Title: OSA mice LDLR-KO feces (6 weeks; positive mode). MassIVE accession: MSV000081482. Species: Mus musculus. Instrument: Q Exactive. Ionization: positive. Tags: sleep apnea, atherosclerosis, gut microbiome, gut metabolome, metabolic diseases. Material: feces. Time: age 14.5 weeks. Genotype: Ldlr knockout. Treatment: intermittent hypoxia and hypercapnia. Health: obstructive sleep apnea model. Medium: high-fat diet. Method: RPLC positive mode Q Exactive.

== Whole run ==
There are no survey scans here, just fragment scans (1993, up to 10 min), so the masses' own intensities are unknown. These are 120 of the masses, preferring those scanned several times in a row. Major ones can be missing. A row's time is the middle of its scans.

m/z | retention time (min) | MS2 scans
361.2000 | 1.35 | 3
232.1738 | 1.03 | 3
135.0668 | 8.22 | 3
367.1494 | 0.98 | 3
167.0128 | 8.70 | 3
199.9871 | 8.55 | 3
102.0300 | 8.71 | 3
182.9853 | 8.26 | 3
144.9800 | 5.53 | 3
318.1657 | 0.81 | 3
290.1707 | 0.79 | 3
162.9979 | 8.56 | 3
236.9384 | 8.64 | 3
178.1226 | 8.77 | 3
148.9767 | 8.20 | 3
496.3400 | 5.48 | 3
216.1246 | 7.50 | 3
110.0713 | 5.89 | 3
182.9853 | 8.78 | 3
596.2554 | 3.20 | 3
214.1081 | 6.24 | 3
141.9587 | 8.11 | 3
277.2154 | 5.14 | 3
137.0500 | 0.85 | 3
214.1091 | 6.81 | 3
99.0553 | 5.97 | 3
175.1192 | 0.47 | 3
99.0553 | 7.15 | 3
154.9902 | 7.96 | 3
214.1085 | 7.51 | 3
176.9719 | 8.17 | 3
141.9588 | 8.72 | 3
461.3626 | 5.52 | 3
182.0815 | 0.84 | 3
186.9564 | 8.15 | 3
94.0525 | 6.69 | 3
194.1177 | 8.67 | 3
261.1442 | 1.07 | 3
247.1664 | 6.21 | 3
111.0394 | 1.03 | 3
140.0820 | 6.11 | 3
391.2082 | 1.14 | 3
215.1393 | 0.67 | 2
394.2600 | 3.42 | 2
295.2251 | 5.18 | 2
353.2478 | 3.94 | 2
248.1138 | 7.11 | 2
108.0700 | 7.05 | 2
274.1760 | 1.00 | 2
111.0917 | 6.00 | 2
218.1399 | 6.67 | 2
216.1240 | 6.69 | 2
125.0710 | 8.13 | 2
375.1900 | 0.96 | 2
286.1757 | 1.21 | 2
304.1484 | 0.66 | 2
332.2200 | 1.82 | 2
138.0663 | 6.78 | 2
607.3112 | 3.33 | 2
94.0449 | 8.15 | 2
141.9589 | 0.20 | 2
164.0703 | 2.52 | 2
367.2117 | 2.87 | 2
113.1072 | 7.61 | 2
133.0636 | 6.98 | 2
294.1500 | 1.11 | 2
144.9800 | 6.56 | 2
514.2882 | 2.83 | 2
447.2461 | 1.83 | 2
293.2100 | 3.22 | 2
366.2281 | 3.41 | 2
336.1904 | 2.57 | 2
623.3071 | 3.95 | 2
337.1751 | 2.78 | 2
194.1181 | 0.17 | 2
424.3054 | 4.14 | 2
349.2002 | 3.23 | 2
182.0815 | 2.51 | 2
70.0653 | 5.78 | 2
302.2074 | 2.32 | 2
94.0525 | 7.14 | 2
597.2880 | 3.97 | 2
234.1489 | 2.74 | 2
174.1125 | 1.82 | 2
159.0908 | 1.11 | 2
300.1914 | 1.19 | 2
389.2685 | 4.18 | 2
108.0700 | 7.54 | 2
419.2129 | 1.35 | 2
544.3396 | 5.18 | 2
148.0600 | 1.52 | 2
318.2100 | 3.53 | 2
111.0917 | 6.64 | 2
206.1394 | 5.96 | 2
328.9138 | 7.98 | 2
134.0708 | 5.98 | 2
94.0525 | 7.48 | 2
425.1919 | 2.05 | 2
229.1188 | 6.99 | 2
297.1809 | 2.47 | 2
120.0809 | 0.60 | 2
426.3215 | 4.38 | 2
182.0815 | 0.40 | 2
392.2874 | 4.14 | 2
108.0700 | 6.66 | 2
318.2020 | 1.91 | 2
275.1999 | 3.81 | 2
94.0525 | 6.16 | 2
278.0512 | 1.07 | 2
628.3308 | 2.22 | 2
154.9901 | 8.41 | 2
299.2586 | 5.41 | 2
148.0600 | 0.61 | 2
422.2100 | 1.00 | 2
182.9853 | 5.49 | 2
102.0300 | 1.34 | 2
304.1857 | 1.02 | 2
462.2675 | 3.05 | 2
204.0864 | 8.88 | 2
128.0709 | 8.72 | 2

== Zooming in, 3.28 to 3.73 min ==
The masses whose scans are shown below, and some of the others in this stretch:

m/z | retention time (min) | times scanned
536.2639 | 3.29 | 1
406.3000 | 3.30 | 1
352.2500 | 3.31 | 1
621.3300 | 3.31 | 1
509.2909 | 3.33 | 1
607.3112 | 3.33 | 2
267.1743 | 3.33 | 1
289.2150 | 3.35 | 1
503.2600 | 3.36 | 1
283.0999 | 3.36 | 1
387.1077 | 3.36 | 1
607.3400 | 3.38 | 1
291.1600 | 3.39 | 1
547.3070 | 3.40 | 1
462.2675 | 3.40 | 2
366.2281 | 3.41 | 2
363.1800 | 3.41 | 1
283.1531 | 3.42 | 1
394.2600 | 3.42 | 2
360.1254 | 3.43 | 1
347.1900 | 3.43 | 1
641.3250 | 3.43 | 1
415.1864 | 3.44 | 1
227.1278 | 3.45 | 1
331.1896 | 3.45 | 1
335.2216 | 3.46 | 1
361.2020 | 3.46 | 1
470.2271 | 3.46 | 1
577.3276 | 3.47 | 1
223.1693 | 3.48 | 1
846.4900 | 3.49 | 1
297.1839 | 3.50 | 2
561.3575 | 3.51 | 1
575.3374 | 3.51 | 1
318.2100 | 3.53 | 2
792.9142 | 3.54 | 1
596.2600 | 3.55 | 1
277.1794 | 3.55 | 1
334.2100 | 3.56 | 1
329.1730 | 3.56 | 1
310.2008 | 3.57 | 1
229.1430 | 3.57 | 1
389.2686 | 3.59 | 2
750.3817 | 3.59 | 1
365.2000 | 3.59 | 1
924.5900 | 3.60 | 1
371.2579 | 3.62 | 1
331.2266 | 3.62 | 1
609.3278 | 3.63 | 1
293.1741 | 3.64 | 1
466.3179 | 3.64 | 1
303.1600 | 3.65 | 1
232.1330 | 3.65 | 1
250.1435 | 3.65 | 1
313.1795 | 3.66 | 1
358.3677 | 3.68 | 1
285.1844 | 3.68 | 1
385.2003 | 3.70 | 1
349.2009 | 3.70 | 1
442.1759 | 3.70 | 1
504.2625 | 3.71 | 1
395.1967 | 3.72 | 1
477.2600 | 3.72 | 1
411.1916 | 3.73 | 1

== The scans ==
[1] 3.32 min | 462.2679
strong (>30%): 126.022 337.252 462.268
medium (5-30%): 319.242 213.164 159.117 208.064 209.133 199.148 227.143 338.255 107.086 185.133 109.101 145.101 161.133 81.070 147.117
Best ion formula, uncertain: C26H40NO4S+. Confidence 0.64.
Assigned peaks:
- m/z 81.070 C6H9+
- m/z 107.086 C8H11+
- m/z 109.101 C8H13+
- m/z 126.022 C2H8NO3S+
- m/z 145.101 C11H13+
- m/z 147.117 C11H15+
- m/z 159.117 C12H15+
- m/z 161.133 C12H17+
- m/z 185.133 C14H17+
- m/z 199.148 C15H19+
- m/z 208.064 C7H14NO4S+
- m/z 209.133 C16H17+
- m/z 213.164 C16H21+
- m/z 227.143 C16H19O+
- m/z 319.242 C24H31+
- m/z 337.252 C24H33O+
- m/z 462.268 precursor

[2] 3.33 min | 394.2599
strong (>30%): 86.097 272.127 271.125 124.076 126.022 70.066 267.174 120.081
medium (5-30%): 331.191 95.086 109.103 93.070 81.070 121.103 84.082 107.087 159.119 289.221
Best ion formula, uncertain: C22H36NO5+. This scan alone may not settle the call. Confidence 0.86.
Assigned peaks:
- m/z 81.070 C6H9+
- m/z 93.070 C7H9+
- m/z 95.086 C7H11+
- m/z 107.087 C8H11+
- m/z 109.103 C8H13+
- m/z 267.174 C19H23O+
- m/z 331.191 C20H27O4+

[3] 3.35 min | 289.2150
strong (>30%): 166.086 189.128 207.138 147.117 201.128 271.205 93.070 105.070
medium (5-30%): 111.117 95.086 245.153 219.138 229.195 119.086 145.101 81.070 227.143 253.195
Composition C19H29O2+; not identified further. This scan alone may not settle the call. Confidence 0.91.
Possible structures for C19H28O2 [M+H]+ (probability):
- CC12CCC3C(CC=C4CC(O)CCC43C)C1CC=C2O, p=0.19
- CC12CCCC1C1CCC3CC(=O)C(=O)CC3(C)C1CC2, p=0.08
- Trestolone, CC1C=C2CC(=O)CCC2C2CCC3(C)C(O)CCC3C12, p=0.03
- not listed, p=0.70
Assigned peaks:
- m/z 81.070 C6H9+
- m/z 93.070 C7H9+
- m/z 95.086 C7H11+
- m/z 105.070 C8H9+
- m/z 111.117 C8H15+
- m/z 119.086 C9H11+
- m/z 145.101 C11H13+
- m/z 147.117 C11H15+
- m/z 189.128 C13H17O+
- m/z 201.128 C14H17O+ loss of C5H12O
- m/z 207.138 C13H19O2+ loss of C6H10
- m/z 219.138 C14H19O2+ loss of C5H10
- m/z 227.143 C16H19O+
- m/z 229.195 C17H25+ loss of C2H4O2
- m/z 245.153 C16H21O2+ loss of C3H8
- m/z 253.195 C19H25+ loss of 2 H2O
- m/z 271.205 C19H27O+ loss of H2O

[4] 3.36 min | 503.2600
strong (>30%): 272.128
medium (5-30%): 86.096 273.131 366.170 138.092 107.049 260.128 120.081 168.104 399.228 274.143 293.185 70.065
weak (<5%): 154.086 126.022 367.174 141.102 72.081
Ranked ion formulas (unconfirmed): C23H39N2O10+, score 0.09. Fragments with one fitting formula: 120.081 C8H10N+, 86.096 C5H12N+, 70.065 C4H8N+. Often a marker: 86.096 (leucine or isoleucine immonium); isomers are possible.

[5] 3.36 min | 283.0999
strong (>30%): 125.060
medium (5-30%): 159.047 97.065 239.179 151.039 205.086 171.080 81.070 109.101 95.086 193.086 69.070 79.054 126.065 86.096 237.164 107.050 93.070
Ranked ion formulas (unconfirmed): C14H19O4S+, score 0.14. Fragments with one fitting formula: 109.101 C8H13+, 107.050 C7H7O+, 95.086 C7H11+, 93.070 C7H9+, 81.070 C6H9+, 79.054 C6H7+, 69.070 C5H9+.

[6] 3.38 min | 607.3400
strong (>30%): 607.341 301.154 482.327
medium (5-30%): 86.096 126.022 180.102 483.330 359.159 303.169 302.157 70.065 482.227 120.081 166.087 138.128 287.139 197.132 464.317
Ranked ion formulas (unconfirmed): C35H47N2O7+, score 0.09; C28H51N2O12+, score 0.08. Fragments with one fitting formula: 138.128 C9H16N+, 120.081 C8H10N+, 86.096 C5H12N+, 70.065 C4H8N+. Often a marker: 86.096 (leucine or isoleucine immonium), 70.065 (proline immonium); isomers are possible.

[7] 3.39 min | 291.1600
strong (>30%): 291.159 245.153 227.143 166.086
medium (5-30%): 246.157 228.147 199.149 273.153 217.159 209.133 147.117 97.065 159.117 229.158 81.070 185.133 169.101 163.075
Likely formula C17H22O4 ([M+H]+, ion C17H23O4+). Confidence 0.72.
Assigned peaks:
- m/z 81.070 C6H9+
- m/z 97.065 C6H9O+
- m/z 147.117 C11H15+
- m/z 159.117 C12H15+
- m/z 163.075 C10H11O2+
- m/z 169.101 C13H13+
- m/z 185.133 C14H17+
- m/z 199.149 C15H19+ loss of C2H4O4
- m/z 209.133 C16H17+
- m/z 217.159 C15H21O+ loss of C2H2O3
- m/z 227.143 C16H19O+ loss of CH2O2 + H2O
- m/z 229.158 C16H21O+ loss of CH2O3
- m/z 245.153 C16H21O2+ loss of CH2O2
- m/z 291.159 precursor

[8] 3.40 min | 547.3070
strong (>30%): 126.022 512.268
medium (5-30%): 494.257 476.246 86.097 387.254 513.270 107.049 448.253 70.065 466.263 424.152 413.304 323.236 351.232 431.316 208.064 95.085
Best ion formula, uncertain: C26H47N2O8S+. Another ion of the same compound would help confirm this. Confidence 0.71.
Assigned peaks:
- m/z 70.065 C4H8N+
- m/z 86.097 C5H12N+
- m/z 95.085 C7H11+
- m/z 107.049 C7H7O+
- m/z 126.022 C2H8NO3S+
- m/z 208.064 C7H14NO4S+
- m/z 413.304 C22H41N2O5+
- m/z 431.316 C24H47O4S+
- m/z 448.253 C25H38NO4S+
- m/z 466.263 C25H40NO5S+
- m/z 476.246 C26H38NO5S+
- m/z 494.257 C26H40NO6S+ loss of 2 H2O + NH3
- m/z 512.268 C26H42NO7S+ loss of H2O + NH3

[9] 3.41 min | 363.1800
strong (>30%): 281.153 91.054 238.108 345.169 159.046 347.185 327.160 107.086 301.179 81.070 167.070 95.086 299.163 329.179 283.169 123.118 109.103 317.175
Likely formula C20H26O6 ([M+H]+, ion C20H27O6+). Confidence 0.88.
Possible structures for C20H26O6 [M+H]+ (probability):
- Nodosin, C=C1C(=O)C23CC1CC(O)C2C12COC(O)C1C(C)(C)CCC2OC3=O, p=0.09
- Enmein, C=C1C(=O)C23CC1CCC2C12COC(O)C1C(C)(C)C(O)CC2OC3=O, p=0.08
- Enmein, 13-deoxy-19-hydroxy-, (19R)-, C=C1C(=O)C23C(=O)OC4CCC(C)(C)C5C(O)OCC45C2CCC1C3O, p=0.05
- not listed, p=0.78
Assigned peaks:
- m/z 81.070 C6H9+
- m/z 91.054 C7H7+
- m/z 95.086 C7H11+
- m/z 107.086 C8H11+
- m/z 109.103 C8H13+
- m/z 167.070 C9H11O3+
- m/z 281.153 C19H21O2+
- m/z 283.169 C19H23O2+ loss of CH4O4
- m/z 299.163 C19H23O3+ loss of CH2O2 + H2O
- m/z 301.179 C19H25O3+ loss of CH2O3
- m/z 317.175 C19H25O4+ loss of CH2O2
- m/z 327.160 C20H23O4+ loss of 2 H2O
- m/z 345.169 C20H25O5+ loss of H2O

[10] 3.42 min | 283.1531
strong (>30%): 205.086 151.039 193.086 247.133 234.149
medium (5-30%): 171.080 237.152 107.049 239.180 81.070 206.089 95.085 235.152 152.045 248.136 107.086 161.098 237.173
Likely formula C15H22O5 ([M+H]+, ion C15H23O5+). Confidence 0.82.
Assigned peaks:
- m/z 81.070 C6H9+
- m/z 95.085 C7H11+
- m/z 107.049 C7H7O+
- m/z 107.086 C8H11+
- m/z 151.039 C8H7O3+
- m/z 171.080 C12H11O+
- m/z 193.086 C11H13O3+ loss of C4H10O2
- m/z 205.086 C12H13O3+
- m/z 247.133 C15H19O3+ loss of 2 H2O

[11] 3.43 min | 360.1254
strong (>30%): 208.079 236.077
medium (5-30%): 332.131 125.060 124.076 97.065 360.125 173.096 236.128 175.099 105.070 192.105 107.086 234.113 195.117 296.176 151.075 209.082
Precursor loses CO to 332.131. Fragments with one fitting formula: 107.086 C8H11+, 105.070 C8H9+.

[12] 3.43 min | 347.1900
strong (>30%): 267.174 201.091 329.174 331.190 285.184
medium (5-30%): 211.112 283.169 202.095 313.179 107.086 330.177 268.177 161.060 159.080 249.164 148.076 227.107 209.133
Fragments with one fitting formula: 107.086 C8H11+.

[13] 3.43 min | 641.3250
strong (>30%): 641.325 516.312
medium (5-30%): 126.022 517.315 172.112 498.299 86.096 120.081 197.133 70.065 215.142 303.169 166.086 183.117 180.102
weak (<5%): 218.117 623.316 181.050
Ranked ion formulas (unconfirmed): C31H49N2O12+, score 0.11. Precursor loses H2O to 623.316. Fragments with one fitting formula: 120.081 C8H10N+, 86.096 C5H12N+, 70.065 C4H8N+. Often a marker: 120.081 (phenylalanine immonium), 86.096 (leucine or isoleucine immonium); isomers are possible.

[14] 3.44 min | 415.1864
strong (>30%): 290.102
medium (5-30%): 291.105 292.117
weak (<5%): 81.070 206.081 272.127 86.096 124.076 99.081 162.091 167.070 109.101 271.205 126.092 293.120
Best ion formula, uncertain: C22H32KO5+. Another ion of the same compound would help confirm this. Much of the strong signal is not assigned to this ion.

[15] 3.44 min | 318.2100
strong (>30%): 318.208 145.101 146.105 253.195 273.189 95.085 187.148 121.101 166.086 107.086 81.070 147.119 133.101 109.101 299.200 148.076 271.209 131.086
Precursor loses CH3NO to 273.189. Fragments with one fitting formula: 109.101 C8H13+, 107.086 C8H11+, 95.085 C7H11+, 81.070 C6H9+.

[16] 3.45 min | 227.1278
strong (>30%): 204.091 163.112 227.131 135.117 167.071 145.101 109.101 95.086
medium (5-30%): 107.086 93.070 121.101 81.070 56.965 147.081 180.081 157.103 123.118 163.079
Precursor loses CH2O2 + H2O to 163.112, C5H8O4 to 95.086, C6H10O4 to 81.070. Fragments with one fitting formula: 135.117 C10H15+, 121.101 C9H13+, 109.101 C8H13+, 107.086 C8H11+, 95.086 C7H11+, 93.070 C7H9+, 81.070 C6H9+.

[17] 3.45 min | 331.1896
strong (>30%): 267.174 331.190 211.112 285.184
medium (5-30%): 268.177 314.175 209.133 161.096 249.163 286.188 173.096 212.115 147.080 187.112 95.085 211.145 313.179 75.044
Tentatively 15-Hydroxy-7-oxodehydroabietic acid, CC(C)(O)c1ccc2c(c1)C(=O)CC1C(C)(C(=O)O)CCCC21C or a related isomer (C20H26O4, [M+H]+). Confidence 0.67.
Possible structures for C20H26O4 [M+H]+ (probability):
- 15-Hydroxy-7-oxodehydroabietic acid, CC(C)(O)c1ccc2c(c1)C(=O)CC1C(C)(C(=O)O)CCCC21C, p=0.12
- C=C(CO)c1ccc2c(c1)C(O)CC1C(C)(C(=O)O)CCCC21C, p=0.12
- not listed, p=0.76
Assigned peaks:
- m/z 75.044 C3H7O2+
- m/z 95.085 C7H11+
- m/z 147.080 C10H11O+
- m/z 161.096 C11H13O+
- m/z 173.096 C12H13O+
- m/z 187.112 C13H15O+
- m/z 209.133 C16H17+
- m/z 211.112 C15H15O+
- m/z 249.163 C19H21+
- m/z 267.174 C19H23O+ loss of CH2O2 + H2O
- m/z 285.184 C19H25O2+ loss of CH2O2
- m/z 313.179 C20H25O3+ loss of H2O
- m/z 331.190 precursor

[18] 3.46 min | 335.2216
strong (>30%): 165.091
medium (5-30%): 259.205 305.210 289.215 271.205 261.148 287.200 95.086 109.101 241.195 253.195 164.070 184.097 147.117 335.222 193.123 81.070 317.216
Likely formula C20H30O4 ([M+H]+, ion C20H31O4+). Confidence 0.85.
Assigned peaks:
- m/z 81.070 C6H9+
- m/z 95.086 C7H11+
- m/z 109.101 C8H13+
- m/z 147.117 C11H15+
- m/z 165.091 C10H13O2+
- m/z 193.123 C12H17O2+
- m/z 241.195 C18H25+ loss of C2H6O4
- m/z 253.195 C19H25+
- m/z 259.205 C18H27O+ loss of C2H4O3
- m/z 261.148 C16H21O3+ loss of C4H10O
- m/z 271.205 C19H27O+ loss of CH2O2 + H2O
- m/z 287.200 C19H27O2+ loss of CH4O2
- m/z 289.215 C19H29O2+ loss of CH2O2
- m/z 305.210 C19H29O3+ loss of CH2O
- m/z 335.222 precursor

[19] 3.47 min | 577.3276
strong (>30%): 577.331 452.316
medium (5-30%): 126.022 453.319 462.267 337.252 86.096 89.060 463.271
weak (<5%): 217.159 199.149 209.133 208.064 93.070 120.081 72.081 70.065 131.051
Best ion formula, uncertain: C31H49N2O6S+. Confidence 0.76.
Assigned peaks:
- m/z 70.065 C4H8N+
- m/z 72.081 C4H10N+
- m/z 86.096 C5H12N+
- m/z 93.070 C7H9+
- m/z 120.081 C8H10N+
- m/z 126.022 C2H8NO3S+
- m/z 199.149 C15H19+
- m/z 208.064 C7H14NO4S+
- m/z 217.159 C15H21O+
- m/z 577.331 precursor

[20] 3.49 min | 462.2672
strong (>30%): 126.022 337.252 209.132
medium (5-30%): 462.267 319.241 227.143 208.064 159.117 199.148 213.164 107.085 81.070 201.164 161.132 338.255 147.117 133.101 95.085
Best ion formula, uncertain: C26H40NO4S+. Confidence 0.64.
Assigned peaks:
- m/z 81.070 C6H9+
- m/z 95.085 C7H11+
- m/z 107.085 C8H11+
- m/z 126.022 C2H8NO3S+
- m/z 133.101 C10H13+
- m/z 147.117 C11H15+
- m/z 159.117 C12H15+
- m/z 161.132 C12H17+
- m/z 199.148 C15H19+
- m/z 201.164 C15H21+
- m/z 208.064 C7H14NO4S+
- m/z 209.132 C16H17+
- m/z 213.164 C16H21+
- m/z 227.143 C16H19O+
- m/z 319.241 C24H31+
- m/z 337.252 C24H33O+
- m/z 462.267 precursor

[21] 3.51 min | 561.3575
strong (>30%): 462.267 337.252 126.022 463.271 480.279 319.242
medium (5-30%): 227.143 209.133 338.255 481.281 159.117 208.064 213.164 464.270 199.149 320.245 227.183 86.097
Likely formula C28H49NO7S ([M+NH4]+, ion C28H53N2O7S+). Confidence 0.75.
Assigned peaks:
- m/z 86.097 C5H12N+
- m/z 126.022 C2H8NO3S+
- m/z 159.117 C12H15+
- m/z 199.149 C15H19+
- m/z 208.064 C7H14NO4S+
- m/z 213.164 C16H21+
- m/z 227.143 C16H19O+
- m/z 227.183 C14H27S+
- m/z 319.242 C16H35N2O2S+
- m/z 337.252 C16H37N2O3S+
- m/z 462.267 C26H40NO4S+
- m/z 480.279 C26H42NO5S+

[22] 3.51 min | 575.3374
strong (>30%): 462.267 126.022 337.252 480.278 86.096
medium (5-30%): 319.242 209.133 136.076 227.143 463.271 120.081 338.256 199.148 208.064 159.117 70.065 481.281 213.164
Fragments with one fitting formula: 159.117 C12H15+, 120.081 C8H10N+, 86.096 C5H12N+, 70.065 C4H8N+. Often a marker: 120.081 (phenylalanine immonium), 86.096 (leucine or isoleucine immonium); isomers are possible.

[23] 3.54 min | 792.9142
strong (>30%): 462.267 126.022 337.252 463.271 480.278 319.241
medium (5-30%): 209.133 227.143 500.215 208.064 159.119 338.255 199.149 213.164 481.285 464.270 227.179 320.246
No confident match or formula.

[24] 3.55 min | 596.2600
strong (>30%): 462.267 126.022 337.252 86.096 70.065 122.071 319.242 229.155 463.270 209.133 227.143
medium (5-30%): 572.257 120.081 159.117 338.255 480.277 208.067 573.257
Tentatively 3-Sulfocholyltaurine, CC(CCC(=O)NCCS(=O)(=O)O)C1CCC2C3C(O)CC4CC(OS(=O)(=O)O)CCC4(C)C3CC(O)C12C or a related isomer (C26H45NO10S2, [M+H]+). Confidence 0.52. Likely class: Steroids and steroid derivatives.
Possible structures for C26H45NO10S2 [M+H]+ (probability):
- 3-Sulfocholyltaurine, CC(CCC(=O)NCCS(=O)(=O)O)C1CCC2C3C(O)CC4CC(OS(=O)(=O)O)CCC4(C)C3CC(O)C12C, p=0.16
- CC(CCC(=O)NCCS(=O)(=O)O)C1CCC2C3C(OS(=O)(=O)O)CC4CC(O)CCC4(C)C3CC(O)C12C, p=0.08
- CC(CCC(=O)NCCS(=O)(=O)O)C1CCC2C3C(OS(=O)(=O)O)C(O)C4CC(O)CCC4(C)C3CCC12C, p=0.03
- not listed, p=0.73
Assigned peaks:
- m/z 70.065 C4H8N+
- m/z 86.096 C5H12N+
- m/z 120.081 C8H10N+
- m/z 126.022 C2H8NO3S+
- m/z 159.117 C12H15+
- m/z 209.133 C16H17+
- m/z 227.143 C16H19O+
- m/z 319.242 C24H31+
- m/z 337.252 C24H33O+
- m/z 480.277 C22H42NO10+

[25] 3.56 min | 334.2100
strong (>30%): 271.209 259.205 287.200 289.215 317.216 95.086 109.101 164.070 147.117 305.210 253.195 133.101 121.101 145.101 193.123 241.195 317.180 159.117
Fragments with one fitting formula: 159.117 C12H15+, 147.117 C11H15+, 145.101 C11H13+, 133.101 C10H13+, 121.101 C9H13+, 109.101 C8H13+, 95.086 C7H11+.

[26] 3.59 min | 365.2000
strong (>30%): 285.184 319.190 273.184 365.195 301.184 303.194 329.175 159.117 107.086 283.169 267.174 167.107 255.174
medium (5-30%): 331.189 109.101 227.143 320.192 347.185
Precursor loses CH2O2 + H2O to 301.184. Fragments with one fitting formula: 159.117 C12H15+, 109.101 C8H13+, 107.086 C8H11+.

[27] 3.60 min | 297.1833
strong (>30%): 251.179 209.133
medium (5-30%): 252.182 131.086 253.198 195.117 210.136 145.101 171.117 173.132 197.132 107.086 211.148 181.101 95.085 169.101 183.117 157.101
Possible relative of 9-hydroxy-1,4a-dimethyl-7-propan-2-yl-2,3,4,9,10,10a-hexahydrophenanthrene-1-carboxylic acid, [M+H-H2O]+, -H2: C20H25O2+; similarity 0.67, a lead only. Ranked ion formulas (unconfirmed): C20H25O2+, score 0.40. Precursor loses CH2O2 to 251.179. Fragments with one fitting formula: 157.101 C12H13+, 145.101 C11H13+, 131.086 C10H11+, 107.086 C8H11+, 95.085 C7H11+.

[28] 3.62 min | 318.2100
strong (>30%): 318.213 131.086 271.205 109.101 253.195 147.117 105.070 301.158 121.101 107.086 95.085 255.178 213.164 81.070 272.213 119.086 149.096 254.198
Fragments with one fitting formula: 109.101 C8H13+, 107.086 C8H11+, 105.070 C8H9+, 95.085 C7H11+, 81.070 C6H9+.

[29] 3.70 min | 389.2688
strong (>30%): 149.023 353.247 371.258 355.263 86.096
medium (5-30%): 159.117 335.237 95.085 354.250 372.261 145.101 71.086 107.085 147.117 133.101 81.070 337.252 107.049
Precursor loses H2O to 371.258, 2 H2O to 353.247, 3 H2O to 335.237. Fragments with one fitting formula: 159.117 C12H15+, 147.117 C11H15+, 145.101 C11H13+, 133.101 C10H13+, 107.085 C8H11+, 95.085 C7H11+, 86.096 C5H12N+, 81.070 C6H9+, 71.086 C5H11+. Often a marker: 86.096 (leucine or isoleucine immonium); isomers are possible.

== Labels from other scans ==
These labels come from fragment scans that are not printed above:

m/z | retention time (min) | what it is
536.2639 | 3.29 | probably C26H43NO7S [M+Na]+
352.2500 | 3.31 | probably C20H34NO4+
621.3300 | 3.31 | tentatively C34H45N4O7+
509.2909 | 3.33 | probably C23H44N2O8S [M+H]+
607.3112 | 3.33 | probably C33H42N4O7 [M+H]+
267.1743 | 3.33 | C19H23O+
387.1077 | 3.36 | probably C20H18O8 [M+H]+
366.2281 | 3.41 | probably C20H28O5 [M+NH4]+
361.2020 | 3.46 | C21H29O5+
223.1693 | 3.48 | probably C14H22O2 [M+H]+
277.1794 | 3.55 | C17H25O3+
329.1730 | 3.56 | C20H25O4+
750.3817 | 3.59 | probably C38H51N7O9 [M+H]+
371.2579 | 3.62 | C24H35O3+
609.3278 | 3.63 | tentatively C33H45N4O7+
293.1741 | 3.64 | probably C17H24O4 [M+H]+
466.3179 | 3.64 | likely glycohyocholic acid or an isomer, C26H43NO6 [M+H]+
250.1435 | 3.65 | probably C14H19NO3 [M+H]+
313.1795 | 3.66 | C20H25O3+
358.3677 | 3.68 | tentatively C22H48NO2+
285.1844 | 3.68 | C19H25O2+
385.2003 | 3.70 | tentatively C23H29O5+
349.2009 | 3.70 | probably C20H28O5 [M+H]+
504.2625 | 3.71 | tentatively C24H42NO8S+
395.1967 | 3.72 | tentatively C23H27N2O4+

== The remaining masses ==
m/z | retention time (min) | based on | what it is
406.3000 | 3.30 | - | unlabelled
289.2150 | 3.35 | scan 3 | probably C19H29O2+
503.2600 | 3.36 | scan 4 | unlabelled
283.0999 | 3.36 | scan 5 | unlabelled
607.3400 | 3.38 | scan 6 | unlabelled
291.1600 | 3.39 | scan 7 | probably C17H22O4 [M+H]+
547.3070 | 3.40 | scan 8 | tentatively C26H47N2O8S+
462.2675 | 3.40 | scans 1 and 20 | tentatively C26H40NO4S+
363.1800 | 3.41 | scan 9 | probably C20H26O6 [M+H]+
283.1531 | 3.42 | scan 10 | probably C15H22O5 [M+H]+
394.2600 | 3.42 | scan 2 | tentatively C22H36NO5+
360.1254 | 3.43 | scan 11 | unlabelled
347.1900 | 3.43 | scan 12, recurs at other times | unlabelled (perhaps background, or a peak's tail)
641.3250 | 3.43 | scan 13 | unlabelled
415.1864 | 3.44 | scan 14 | tentatively C22H32KO5+ (the spectrum may be mixed)
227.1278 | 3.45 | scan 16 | unlabelled
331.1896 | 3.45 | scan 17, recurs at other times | tentatively 15-Hydroxy-7-oxodehydroabietic acid or an isomer, C20H26O4 [M+H]+ (perhaps background, or a peak's tail)
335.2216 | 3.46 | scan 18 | probably C20H30O4 [M+H]+
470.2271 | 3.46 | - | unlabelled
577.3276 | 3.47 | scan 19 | tentatively C31H49N2O6S+
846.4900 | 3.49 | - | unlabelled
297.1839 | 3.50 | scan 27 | unlabelled
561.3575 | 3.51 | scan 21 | probably C28H49NO7S [M+NH4]+
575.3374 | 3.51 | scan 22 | unlabelled
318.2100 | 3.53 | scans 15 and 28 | unlabelled
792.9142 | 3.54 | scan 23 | unlabelled
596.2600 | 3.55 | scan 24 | tentatively 3-Sulfocholyltaurine or an isomer, C26H45NO10S2 [M+H]+
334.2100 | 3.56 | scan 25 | unlabelled
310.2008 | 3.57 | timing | probably [M+NH4]+ of the molecule that gives 293.1741 (C17H24O4)
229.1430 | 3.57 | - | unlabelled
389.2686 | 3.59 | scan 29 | unlabelled
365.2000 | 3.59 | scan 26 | unlabelled
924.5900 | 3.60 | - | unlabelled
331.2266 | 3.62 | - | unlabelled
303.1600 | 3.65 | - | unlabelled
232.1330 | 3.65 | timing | probably [M+H-H2O]+ of the molecule that gives 250.1435 (C14H19NO3)
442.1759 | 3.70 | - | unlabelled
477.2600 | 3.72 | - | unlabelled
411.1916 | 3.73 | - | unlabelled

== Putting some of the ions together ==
- At 3.64 min, 2 masses probably come from one molecule, C17H24O4: 293.1741 [M+H]+ and 310.2008 [M+NH4]+.
- At 3.65 min, 2 masses probably come from one molecule, C14H19NO3: 250.1435 [M+H]+ and 232.1330 [M+H-H2O]+.